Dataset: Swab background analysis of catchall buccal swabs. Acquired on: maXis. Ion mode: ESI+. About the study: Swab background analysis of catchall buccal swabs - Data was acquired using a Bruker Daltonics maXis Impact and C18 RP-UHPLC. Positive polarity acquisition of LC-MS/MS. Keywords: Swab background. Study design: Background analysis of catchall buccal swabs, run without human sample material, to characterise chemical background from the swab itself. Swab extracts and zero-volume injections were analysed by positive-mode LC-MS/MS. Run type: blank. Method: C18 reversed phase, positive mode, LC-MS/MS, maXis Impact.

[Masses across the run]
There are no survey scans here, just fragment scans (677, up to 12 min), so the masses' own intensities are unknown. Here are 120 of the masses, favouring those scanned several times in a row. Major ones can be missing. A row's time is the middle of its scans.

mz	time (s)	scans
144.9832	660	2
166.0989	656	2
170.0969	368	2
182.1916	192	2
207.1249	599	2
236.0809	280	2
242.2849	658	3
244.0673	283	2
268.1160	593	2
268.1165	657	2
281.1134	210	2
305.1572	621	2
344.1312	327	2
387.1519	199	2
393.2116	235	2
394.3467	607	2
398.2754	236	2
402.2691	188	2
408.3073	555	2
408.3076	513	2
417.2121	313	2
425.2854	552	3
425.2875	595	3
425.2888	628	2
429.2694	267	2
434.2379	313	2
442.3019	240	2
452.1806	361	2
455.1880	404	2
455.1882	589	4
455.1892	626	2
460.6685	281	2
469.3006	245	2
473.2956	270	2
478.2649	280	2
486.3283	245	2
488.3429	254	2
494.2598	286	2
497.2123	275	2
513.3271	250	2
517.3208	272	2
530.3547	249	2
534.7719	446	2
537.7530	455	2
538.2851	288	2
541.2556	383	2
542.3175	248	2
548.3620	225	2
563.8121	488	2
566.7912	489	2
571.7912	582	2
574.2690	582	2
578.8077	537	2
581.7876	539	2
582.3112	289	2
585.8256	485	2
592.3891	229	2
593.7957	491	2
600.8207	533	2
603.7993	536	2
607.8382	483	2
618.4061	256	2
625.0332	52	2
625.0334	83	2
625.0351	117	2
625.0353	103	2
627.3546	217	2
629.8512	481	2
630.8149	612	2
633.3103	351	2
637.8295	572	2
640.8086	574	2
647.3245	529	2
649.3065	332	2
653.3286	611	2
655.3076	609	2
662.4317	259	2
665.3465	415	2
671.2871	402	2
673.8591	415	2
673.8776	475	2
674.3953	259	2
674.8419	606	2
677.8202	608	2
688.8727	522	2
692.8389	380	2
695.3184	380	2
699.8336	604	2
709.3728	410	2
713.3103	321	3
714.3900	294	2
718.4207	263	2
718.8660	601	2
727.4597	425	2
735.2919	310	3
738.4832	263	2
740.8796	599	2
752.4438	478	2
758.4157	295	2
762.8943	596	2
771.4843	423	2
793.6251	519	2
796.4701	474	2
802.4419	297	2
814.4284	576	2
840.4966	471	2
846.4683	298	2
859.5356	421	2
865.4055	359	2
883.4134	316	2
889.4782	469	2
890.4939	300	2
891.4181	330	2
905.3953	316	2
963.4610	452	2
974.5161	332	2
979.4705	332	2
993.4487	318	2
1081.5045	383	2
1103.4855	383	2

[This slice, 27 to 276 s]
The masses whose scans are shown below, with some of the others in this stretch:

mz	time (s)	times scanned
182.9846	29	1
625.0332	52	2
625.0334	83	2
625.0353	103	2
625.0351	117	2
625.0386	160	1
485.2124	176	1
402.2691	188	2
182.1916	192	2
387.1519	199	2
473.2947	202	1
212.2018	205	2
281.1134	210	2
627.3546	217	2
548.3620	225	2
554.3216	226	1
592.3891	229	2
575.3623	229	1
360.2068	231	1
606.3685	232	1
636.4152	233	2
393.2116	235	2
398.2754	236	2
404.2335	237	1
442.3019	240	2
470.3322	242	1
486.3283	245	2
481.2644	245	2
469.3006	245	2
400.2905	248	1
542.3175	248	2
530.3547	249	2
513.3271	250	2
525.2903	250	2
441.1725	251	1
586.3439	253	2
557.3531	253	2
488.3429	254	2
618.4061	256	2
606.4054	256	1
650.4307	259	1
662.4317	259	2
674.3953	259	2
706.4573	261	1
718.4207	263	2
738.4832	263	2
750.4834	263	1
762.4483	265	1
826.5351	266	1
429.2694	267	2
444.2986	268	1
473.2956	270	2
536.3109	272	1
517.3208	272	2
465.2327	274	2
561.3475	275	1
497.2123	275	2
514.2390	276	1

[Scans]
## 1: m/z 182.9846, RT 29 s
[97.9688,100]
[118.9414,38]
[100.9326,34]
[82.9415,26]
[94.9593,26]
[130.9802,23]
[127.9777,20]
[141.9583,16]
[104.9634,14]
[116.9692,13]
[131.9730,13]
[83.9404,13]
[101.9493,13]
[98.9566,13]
Unassigned.

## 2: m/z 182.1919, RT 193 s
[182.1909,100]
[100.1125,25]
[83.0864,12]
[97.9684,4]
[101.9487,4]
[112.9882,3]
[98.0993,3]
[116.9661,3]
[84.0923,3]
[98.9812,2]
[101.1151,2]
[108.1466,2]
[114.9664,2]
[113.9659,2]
Tentative composition C12H24N+.
Assigned peaks:
  182.1909: C12H24N+ precursor
  100.1125: C6H14N+ loss of C6H10
  83.0864: C6H11+ loss of C6H13N

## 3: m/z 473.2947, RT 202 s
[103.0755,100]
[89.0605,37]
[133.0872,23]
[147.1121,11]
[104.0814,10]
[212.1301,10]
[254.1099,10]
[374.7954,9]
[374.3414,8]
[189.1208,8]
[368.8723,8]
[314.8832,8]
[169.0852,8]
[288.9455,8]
Ion C21H45O11+, likely [M+H]+ of C21H44O11; structure open.
Assigned peaks:
  169.0852: C9H13O3+
  133.0872: C6H13O3+
  103.0755: C5H11O2+
  89.0605: C4H9O2+
Candidates for C21H44O11 [M+H]+, with the chance of each:
  38% COCCOCCOCCOCCOCCOCCOCCOCCOCCOCCO
  7% OCCCOCCOCCOCCOCCOCCOCCOCCOCCOCCO (in silico)
  55% something else

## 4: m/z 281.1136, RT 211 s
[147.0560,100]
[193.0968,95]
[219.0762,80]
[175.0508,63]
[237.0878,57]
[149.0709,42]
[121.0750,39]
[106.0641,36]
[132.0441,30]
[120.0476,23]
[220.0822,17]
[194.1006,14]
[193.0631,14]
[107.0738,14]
Ion C13H17N2O5+, likely [M+H]+ of C13H16N2O5; structure open.
Assigned peaks:
  237.0878: C11H13N2O4+ loss of C2H4O
  219.0762: C11H11N2O3+ loss of C2H6O2
  193.0968: C10H13N2O2+ loss of C3H4O3
  193.0631: C9H9N2O3+ loss of C4H8O2
  175.0508: C9H7N2O2+ loss of C4H10O3
  149.0709: C8H9N2O+ loss of C5H8O4
  147.0560: C8H7N2O+ loss of C5H10O4
  132.0441: C8H6NO+ loss of C5H11NO4
  121.0750: C7H9N2+ loss of C6H8O5
  106.0641: C7H8N+ loss of C6H9NO5
Candidates, with the chance of each:
  11% Cc1ccc(NC(=O)OCCO)cc1NC(=O)OCCO as [M+H-H2O]+
  3% C=COC(=O)Nc1cc(NC(=O)OCCO)ccc1C as [M+H]+ (in silico)
  86% something else

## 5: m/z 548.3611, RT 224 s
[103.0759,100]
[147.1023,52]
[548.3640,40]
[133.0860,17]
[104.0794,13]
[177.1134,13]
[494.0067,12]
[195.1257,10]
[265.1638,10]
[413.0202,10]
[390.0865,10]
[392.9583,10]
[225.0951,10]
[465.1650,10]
Tentative formulas, best first: C31H50NO7+ 0.08.

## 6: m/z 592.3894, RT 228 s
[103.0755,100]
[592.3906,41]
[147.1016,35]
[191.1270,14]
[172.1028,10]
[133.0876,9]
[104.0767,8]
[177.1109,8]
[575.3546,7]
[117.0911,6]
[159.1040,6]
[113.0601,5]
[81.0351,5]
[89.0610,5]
Tentative formulas, best first: C30H60NO6P2+ 0.11.

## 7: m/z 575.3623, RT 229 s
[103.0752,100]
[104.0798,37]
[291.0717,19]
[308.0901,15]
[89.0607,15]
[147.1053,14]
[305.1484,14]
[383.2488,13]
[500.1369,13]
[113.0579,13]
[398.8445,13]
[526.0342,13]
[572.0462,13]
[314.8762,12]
By mass alone: 89.0607 C4H9O2+.

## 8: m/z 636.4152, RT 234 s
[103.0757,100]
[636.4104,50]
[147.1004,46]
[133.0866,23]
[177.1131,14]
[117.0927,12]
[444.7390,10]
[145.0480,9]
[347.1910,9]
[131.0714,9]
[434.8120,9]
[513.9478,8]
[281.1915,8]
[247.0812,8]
Ion C28H62NO14+, likely [M+NH4]+ of C28H58O14; structure open. A better scan would help confirm this.
Assigned peaks:
  636.4104: C28H62NO14+ precursor
  281.1915: C20H25O+
  247.0812: C10H15O7+
  177.1131: C8H17O4+
  147.1004: C7H15O3+
  145.0480: C6H9O4+
  133.0866: C6H13O3+
  131.0714: C6H11O3+
  117.0927: C6H13O2+
  103.0757: C5H11O2+
Candidates for C28H58O14 [M+NH4]+, with the chance of each:
  39% COCCOCCOCCOCCOCCOCCOCCOCCOCCOCCOCCOCCOCCOC
  61% something else

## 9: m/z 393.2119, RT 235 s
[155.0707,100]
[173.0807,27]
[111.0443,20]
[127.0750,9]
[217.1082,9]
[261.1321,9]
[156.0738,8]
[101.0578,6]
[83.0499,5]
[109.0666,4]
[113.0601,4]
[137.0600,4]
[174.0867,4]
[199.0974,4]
Ion C18H33O9+, likely [M+H]+ of C18H32O9; structure open.
Assigned peaks:
  261.1321: C12H21O6+ loss of C6H12O3
  217.1082: C10H17O5+ loss of C8H16O4
  173.0807: C8H13O4+
  155.0707: C8H11O3+
  137.0600: C8H9O2+
  127.0750: C7H11O2+
  113.0601: C6H9O2+
  111.0443: C6H7O2+
  109.0666: C7H9O+
  83.0499: C5H7O+

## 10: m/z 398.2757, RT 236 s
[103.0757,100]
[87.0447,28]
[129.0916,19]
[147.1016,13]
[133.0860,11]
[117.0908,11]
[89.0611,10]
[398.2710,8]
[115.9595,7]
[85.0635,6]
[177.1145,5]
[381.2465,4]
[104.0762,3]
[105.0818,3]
Tentatively C=CCOCCOCCOCCOCCOCCOCCOCCOC (C18H36O8, [M+NH4]+). Likely class: Organooxygen compounds.
Assigned peaks:
  398.2710: C18H40NO8+ precursor
  147.1016: C7H15O3+
  133.0860: C6H13O3+
  129.0916: C7H13O2+
  117.0908: C6H13O2+
  103.0757: C5H11O2+
  89.0611: C4H9O2+
  87.0447: C4H7O2+
  85.0635: C5H9O+
Candidates for C18H36O8 [M+NH4]+, with the chance of each:
  66% C=CCOCCOCCOCCOCCOCCOCCOCCOC
  34% something else

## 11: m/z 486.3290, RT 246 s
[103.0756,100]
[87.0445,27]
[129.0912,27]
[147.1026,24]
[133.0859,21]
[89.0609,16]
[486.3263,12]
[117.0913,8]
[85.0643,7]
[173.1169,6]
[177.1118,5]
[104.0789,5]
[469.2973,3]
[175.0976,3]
Tentatively C=CCOCCOCCOCCOCCOCCOCCOCCOCCOCCOC (C22H44O10, [M+NH4]+). Likely class: Organooxygen compounds.
Assigned peaks:
  486.3263: C22H48NO10+ precursor
  177.1118: C8H17O4+
  173.1169: C9H17O3+
  147.1026: C7H15O3+
  133.0859: C6H13O3+
  129.0912: C7H13O2+
  117.0913: C6H13O2+
  103.0756: C5H11O2+
  89.0609: C4H9O2+
  87.0445: C4H7O2+
  85.0643: C5H9O+
Candidates for C22H44O10 [M+NH4]+, with the chance of each:
  61% C=CCOCCOCCOCCOCCOCCOCCOCCOCCOCCOC
  39% something else

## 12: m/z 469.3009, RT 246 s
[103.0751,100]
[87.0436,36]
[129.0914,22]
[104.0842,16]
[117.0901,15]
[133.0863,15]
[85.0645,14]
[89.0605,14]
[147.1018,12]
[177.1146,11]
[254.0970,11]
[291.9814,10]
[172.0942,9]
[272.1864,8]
Comes out with scan 11, and the two masses fit one molecule, C22H44O10, as [M+NH4]+ there and [M+H]+ here. The ion is then C22H45O10+.
Assigned peaks:
  147.1018: C7H15O3+
  133.0863: C6H13O3+
  129.0914: C7H13O2+
  117.0901: C6H13O2+
  103.0751: C5H11O2+
  89.0605: C4H9O2+
  87.0436: C4H7O2+
  85.0645: C5H9O+
Candidates for C22H44O10 [M+H]+, with the chance of each:
  18% 1,4,7,10,13,17,20,23,26,29-decaoxacyclodotriacontane, C1COCCOCCOCCOCCOCCCOCCOCCOCCOCCOC1
  4% C=COCCCOCCOCCOCCOCCOCCOCCOCCOCCOC
  4% COCCOCCOCCOCCOCCOCCOCCOCCC(=O)OC(C)(C)C
  74% something else

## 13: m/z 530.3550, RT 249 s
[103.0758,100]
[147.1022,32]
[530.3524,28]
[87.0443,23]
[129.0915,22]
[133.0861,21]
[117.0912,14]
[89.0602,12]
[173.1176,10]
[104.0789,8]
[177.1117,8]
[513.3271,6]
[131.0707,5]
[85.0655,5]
Tentatively C=CCOCCOCCOCCOCCOCCOCCOCCOCCOCCOCCOC (C24H48O11, [M+NH4]+).
Assigned peaks:
  530.3524: C24H52NO11+ precursor
  513.3271: C24H49O11+ loss of NH3
  177.1117: C8H17O4+
  173.1176: C9H17O3+
  147.1022: C7H15O3+
  133.0861: C6H13O3+
  131.0707: C6H11O3+
  129.0915: C7H13O2+
  117.0912: C6H13O2+
  103.0758: C5H11O2+
  89.0602: C4H9O2+
  87.0443: C4H7O2+
  85.0655: C5H9O+
Candidates for C24H48O11 [M+NH4]+, with the chance of each:
  52% C=CCOCCOCCOCCOCCOCCOCCOCCOCCOCCOCCOC
  3% C=COCCCOCCOCCOCCOCCOCCOCCOCCOCCOCCOC
  45% something else

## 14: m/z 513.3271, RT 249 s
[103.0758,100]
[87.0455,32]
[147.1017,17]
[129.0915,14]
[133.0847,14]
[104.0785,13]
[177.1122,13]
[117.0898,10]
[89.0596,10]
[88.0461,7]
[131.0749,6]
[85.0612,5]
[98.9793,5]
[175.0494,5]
Comes out with scan 13, and together they fit one molecule, C24H48O11, as [M+NH4]+ there and [M+H]+ here. The ion is then C24H49O11+.
Assigned peaks:
  177.1122: C8H17O4+
  147.1017: C7H15O3+
  133.0847: C6H13O3+
  129.0915: C7H13O2+
  117.0898: C6H13O2+
  103.0758: C5H11O2+
  89.0596: C4H9O2+
  87.0455: C4H7O2+
Candidates for C24H48O11 [M+H]+, with the chance of each:
  14% C=CCOCCOCCOCCOCCOCCOCCOCCOCCOCCOCCOC
  86% something else

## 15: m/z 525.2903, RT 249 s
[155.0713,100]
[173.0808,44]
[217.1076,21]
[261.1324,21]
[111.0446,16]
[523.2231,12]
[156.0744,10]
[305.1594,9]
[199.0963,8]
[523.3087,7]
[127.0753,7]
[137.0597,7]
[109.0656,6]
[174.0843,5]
Ion C24H45O12+, likely [M+H]+ of C24H44O12; structure open.
Assigned peaks:
  305.1594: C14H25O7+
  261.1324: C12H21O6+
  217.1076: C10H17O5+
  199.0963: C10H15O4+
  173.0808: C8H13O4+
  155.0713: C8H11O3+
  137.0597: C8H9O2+
  127.0753: C7H11O2+
  111.0446: C6H7O2+
  109.0656: C7H9O+

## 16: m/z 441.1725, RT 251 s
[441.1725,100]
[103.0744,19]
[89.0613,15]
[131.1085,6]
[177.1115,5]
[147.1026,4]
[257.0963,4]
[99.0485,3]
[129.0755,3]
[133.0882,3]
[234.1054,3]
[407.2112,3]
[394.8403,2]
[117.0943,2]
By mass alone: 131.1085 C7H15O2+, 89.0613 C4H9O2+.

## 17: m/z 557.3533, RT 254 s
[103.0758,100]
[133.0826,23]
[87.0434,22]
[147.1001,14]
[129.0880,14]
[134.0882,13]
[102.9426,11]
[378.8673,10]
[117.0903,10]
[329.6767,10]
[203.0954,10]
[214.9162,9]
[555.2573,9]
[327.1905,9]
Tentative composition C26H53O12+.
Assigned peaks:
  147.1001: C7H15O3+
  117.0903: C6H13O2+
  103.0758: C5H11O2+
  87.0434: C4H7O2+

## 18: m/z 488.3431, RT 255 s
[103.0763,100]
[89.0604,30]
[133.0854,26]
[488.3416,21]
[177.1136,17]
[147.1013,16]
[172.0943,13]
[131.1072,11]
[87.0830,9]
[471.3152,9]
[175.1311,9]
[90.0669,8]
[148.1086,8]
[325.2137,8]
Ion C22H50NO10+, likely [M+NH4]+ of C22H46O10; structure open. A better scan would help confirm this.
Assigned peaks:
  488.3416: C22H50NO10+ precursor
  471.3152: C22H47O10+ loss of NH3
  177.1136: C8H17O4+
  175.1311: C9H19O3+
  147.1013: C7H15O3+
  133.0854: C6H13O3+
  131.1072: C7H15O2+
  103.0763: C5H11O2+
  89.0604: C4H9O2+
Candidates for C22H46O10 [M+NH4]+, with the chance of each:
  44% CCCOCCOCCOCCOCCOCCOCCOCCOCCOCCOC
  12% COCCOCCOCCOCCOCCOCCOCCOCCOCCOC(C)C
  44% something else

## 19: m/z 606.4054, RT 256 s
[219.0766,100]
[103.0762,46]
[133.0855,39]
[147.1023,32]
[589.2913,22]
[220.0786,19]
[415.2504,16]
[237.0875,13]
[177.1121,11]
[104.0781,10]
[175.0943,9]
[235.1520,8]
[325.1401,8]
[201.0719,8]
Composition C27H60NO13+; not identified further. A better scan would help confirm this.
Assigned peaks:
  415.2504: C18H39O10+ loss of C9H21NO3
  235.1520: C11H23O5+
  201.0719: C16H9+
  177.1121: C8H17O4+
  147.1023: C7H15O3+
  133.0855: C6H13O3+
  103.0762: C5H11O2+

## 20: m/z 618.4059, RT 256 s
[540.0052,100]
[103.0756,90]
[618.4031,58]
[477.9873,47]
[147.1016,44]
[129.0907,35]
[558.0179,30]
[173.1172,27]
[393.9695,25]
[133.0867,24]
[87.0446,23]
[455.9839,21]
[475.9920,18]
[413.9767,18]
Ion C28H60NO13+, likely [M+NH4]+ of C28H56O13; structure open.

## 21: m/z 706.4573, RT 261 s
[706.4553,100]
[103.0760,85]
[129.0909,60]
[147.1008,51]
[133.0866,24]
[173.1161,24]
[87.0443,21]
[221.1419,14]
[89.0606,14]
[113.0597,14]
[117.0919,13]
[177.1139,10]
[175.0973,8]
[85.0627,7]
Tentative composition C32H68NO15+.
Assigned peaks:
  706.4553: C32H68NO15+ precursor
  177.1139: C8H17O4+
  175.0973: C8H15O4+
  173.1161: C9H17O3+
  147.1008: C7H15O3+
  133.0866: C6H13O3+
  129.0909: C7H13O2+
  117.0919: C6H13O2+
  113.0597: C6H9O2+
  103.0760: C5H11O2+
  89.0606: C4H9O2+
  87.0443: C4H7O2+

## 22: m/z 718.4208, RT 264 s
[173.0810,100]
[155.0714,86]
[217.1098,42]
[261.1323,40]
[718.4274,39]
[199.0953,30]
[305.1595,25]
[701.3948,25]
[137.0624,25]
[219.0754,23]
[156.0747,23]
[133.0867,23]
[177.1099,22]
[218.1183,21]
Tentative composition C32H64NO16+.
Assigned peaks:
  718.4274: C32H64NO16+ precursor
  701.3948: C32H61O16+ loss of NH3
  305.1595: C14H25O7+
  261.1323: C12H21O6+
  218.1183: C13H16NO2+
  199.0953: C10H15O4+
  173.0810: C8H13O4+
  155.0714: C8H11O3+
  133.0867: C6H13O3+
Candidates, with the chance of each:
  9% NCCOCCOCCOCCOCCOCCOCCOCCOCCOCCOCCOCCOCCOC(=O)CCCCC(=O)O as [M+H]+
  5% C=COCCOCCOCCOCCOCCOCCOCCOCCOCCOCCOCCOCCOC(=O)CCCCC(=O)O as [M+NH4]+
  86% something else

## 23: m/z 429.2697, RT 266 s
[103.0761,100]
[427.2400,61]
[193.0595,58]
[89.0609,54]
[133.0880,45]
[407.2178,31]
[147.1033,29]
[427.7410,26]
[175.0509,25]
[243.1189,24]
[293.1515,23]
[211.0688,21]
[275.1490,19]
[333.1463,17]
Tentative composition C19H41O10+. A better scan would help confirm this. Some main peaks are unassigned, so the spectrum may be mixed.

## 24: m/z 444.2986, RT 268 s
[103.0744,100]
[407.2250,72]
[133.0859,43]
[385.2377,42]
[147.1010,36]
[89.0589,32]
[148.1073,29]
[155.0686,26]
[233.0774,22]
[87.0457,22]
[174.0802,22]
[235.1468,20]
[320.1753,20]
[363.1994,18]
By mass alone: 89.0589 C4H9O2+, 87.0457 C4H7O2+.

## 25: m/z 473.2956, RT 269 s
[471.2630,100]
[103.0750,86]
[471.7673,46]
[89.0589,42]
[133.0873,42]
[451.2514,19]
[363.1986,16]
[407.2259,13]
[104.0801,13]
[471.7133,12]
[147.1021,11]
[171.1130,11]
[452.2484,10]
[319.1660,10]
Tentative composition C21H45O11+. Some main peaks are unassigned, so the spectrum may be mixed.

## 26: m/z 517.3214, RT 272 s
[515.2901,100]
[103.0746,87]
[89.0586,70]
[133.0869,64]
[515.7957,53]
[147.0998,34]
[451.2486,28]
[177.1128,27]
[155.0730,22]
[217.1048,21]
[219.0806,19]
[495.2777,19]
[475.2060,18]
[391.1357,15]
Tentative composition C23H49O12+.

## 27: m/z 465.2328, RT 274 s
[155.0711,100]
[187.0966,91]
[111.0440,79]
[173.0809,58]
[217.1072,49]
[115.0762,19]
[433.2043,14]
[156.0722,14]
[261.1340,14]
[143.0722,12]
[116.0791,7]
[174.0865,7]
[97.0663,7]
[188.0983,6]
Ion C21H37O11+, likely [M+H]+ of C21H36O11; structure open. Likely class: Carboxylic acids and derivatives.
Assigned peaks:
  433.2043: C20H33O10+ loss of CH4O
  261.1340: C12H21O6+
  217.1072: C10H17O5+
  187.0966: C9H15O4+
  173.0809: C8H13O4+
  155.0711: C8H11O3+
  143.0722: C7H11O3+
  115.0762: C6H11O2+
  111.0440: C6H7O2+
  97.0663: C6H9O+

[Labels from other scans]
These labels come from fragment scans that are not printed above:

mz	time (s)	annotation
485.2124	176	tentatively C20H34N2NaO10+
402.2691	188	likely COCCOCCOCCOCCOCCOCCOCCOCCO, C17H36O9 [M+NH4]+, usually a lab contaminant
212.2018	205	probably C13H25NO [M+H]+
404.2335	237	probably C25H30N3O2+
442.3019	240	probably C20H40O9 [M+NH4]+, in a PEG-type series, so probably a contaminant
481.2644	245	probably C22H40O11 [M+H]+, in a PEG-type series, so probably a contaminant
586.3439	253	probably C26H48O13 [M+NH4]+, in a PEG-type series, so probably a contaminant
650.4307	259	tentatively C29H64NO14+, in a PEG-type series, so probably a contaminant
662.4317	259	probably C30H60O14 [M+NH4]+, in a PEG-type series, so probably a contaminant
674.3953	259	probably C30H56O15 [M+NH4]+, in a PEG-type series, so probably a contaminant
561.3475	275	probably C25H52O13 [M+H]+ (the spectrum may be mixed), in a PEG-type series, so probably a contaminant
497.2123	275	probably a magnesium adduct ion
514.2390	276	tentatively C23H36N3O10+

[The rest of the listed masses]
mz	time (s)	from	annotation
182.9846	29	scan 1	unknown
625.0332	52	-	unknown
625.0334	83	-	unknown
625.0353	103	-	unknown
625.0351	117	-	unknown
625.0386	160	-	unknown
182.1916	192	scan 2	tentatively C12H24N+
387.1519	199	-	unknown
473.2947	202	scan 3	probably C21H44O11 [M+H]+
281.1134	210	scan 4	probably C13H16N2O5 [M+H]+
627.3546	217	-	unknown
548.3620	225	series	likely a PEG-type polymer or detergent, in a series with steps of C2H4O
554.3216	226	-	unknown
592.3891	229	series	likely a PEG-type polymer or detergent, in a series with steps of C2H4O
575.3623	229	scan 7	unknown
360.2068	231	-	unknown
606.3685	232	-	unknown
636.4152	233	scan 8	probably C28H58O14 [M+NH4]+, in a PEG-type series, so probably a contaminant
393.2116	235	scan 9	probably C18H32O9 [M+H]+, in a PEG-type series, so probably a contaminant
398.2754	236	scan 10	tentatively C=CCOCCOCCOCCOCCOCCOCCOCCOC, C18H36O8 [M+NH4]+, usually a lab contaminant
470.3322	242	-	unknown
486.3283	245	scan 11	tentatively C=CCOCCOCCOCCOCCOCCOCCOCCOCCOCCOC, C22H44O10 [M+NH4]+, usually a lab contaminant
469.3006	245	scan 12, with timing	probably [M+H]+ of the molecule that gives 486.3283 (tentatively C=CCOCCOCCOCCOCCOCCOCCOCCOCCOCCOC), usually a lab contaminant
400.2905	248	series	likely a PEG-type polymer or detergent, in a series with steps of C2H4O
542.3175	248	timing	probably [M+NH4]+ of the molecule that gives 525.2903 (C24H44O12), in a PEG-type series, so probably a contaminant
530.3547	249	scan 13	tentatively C=CCOCCOCCOCCOCCOCCOCCOCCOCCOCCOCCOC, C24H48O11 [M+NH4]+, usually a lab contaminant
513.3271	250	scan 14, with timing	probably [M+H]+ of the molecule that gives 530.3547 (tentatively C=CCOCCOCCOCCOCCOCCOCCOCCOCCOCCOCCOC), usually a lab contaminant
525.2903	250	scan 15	probably C24H44O12 [M+H]+, in a PEG-type series, so probably a contaminant
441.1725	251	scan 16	unknown
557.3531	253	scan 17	tentatively C26H53O12+, in a PEG-type series, so probably a contaminant
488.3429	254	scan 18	probably C22H46O10 [M+NH4]+, in a PEG-type series, so probably a contaminant
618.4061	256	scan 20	probably C28H56O13 [M+NH4]+, in a PEG-type series, so probably a contaminant
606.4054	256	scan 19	probably C27H60NO13+, in a PEG-type series, so probably a contaminant
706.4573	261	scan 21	tentatively C32H68NO15+, in a PEG-type series, so probably a contaminant
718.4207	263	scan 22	tentatively C32H64NO16+, in a PEG-type series, so probably a contaminant
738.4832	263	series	likely a PEG-type polymer or detergent, in a series with steps of C2H4O
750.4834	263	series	likely a PEG-type polymer or detergent, in a series with steps of C2H4O
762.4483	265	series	likely a PEG-type polymer or detergent, in a series with steps of C2H4O
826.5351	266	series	likely a PEG-type polymer or detergent, in a series with steps of C2H4O
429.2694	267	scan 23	tentatively C19H41O10+ (the spectrum may be mixed), in a PEG-type series, so probably a contaminant
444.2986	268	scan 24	unknown
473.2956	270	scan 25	tentatively C21H45O11+ (the spectrum may be mixed), in a PEG-type series, so probably a contaminant
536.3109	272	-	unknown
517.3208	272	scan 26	tentatively C23H49O12+, in a PEG-type series, so probably a contaminant
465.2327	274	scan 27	probably C21H36O11 [M+H]+

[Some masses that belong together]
- At 245 s, 2 masses probably come from one molecule, tentatively C=CCOCCOCCOCCOCCOCCOCCOCCOCCOCCOC (C22H44O10), usually a lab contaminant: 486.3283 [M+NH4]+ and 469.3006 [M+H]+.
- At 249 s, 2 masses probably come from one molecule, tentatively C=CCOCCOCCOCCOCCOCCOCCOCCOCCOCCOCCOC (C24H48O11), usually a lab contaminant: 530.3547 [M+NH4]+ and 513.3271 [M+H]+.
- At 250 s, 2 masses probably come from one molecule, C24H44O12, in a PEG-type series, so probably a contaminant: 525.2903 [M+H]+ and 542.3175 [M+NH4]+.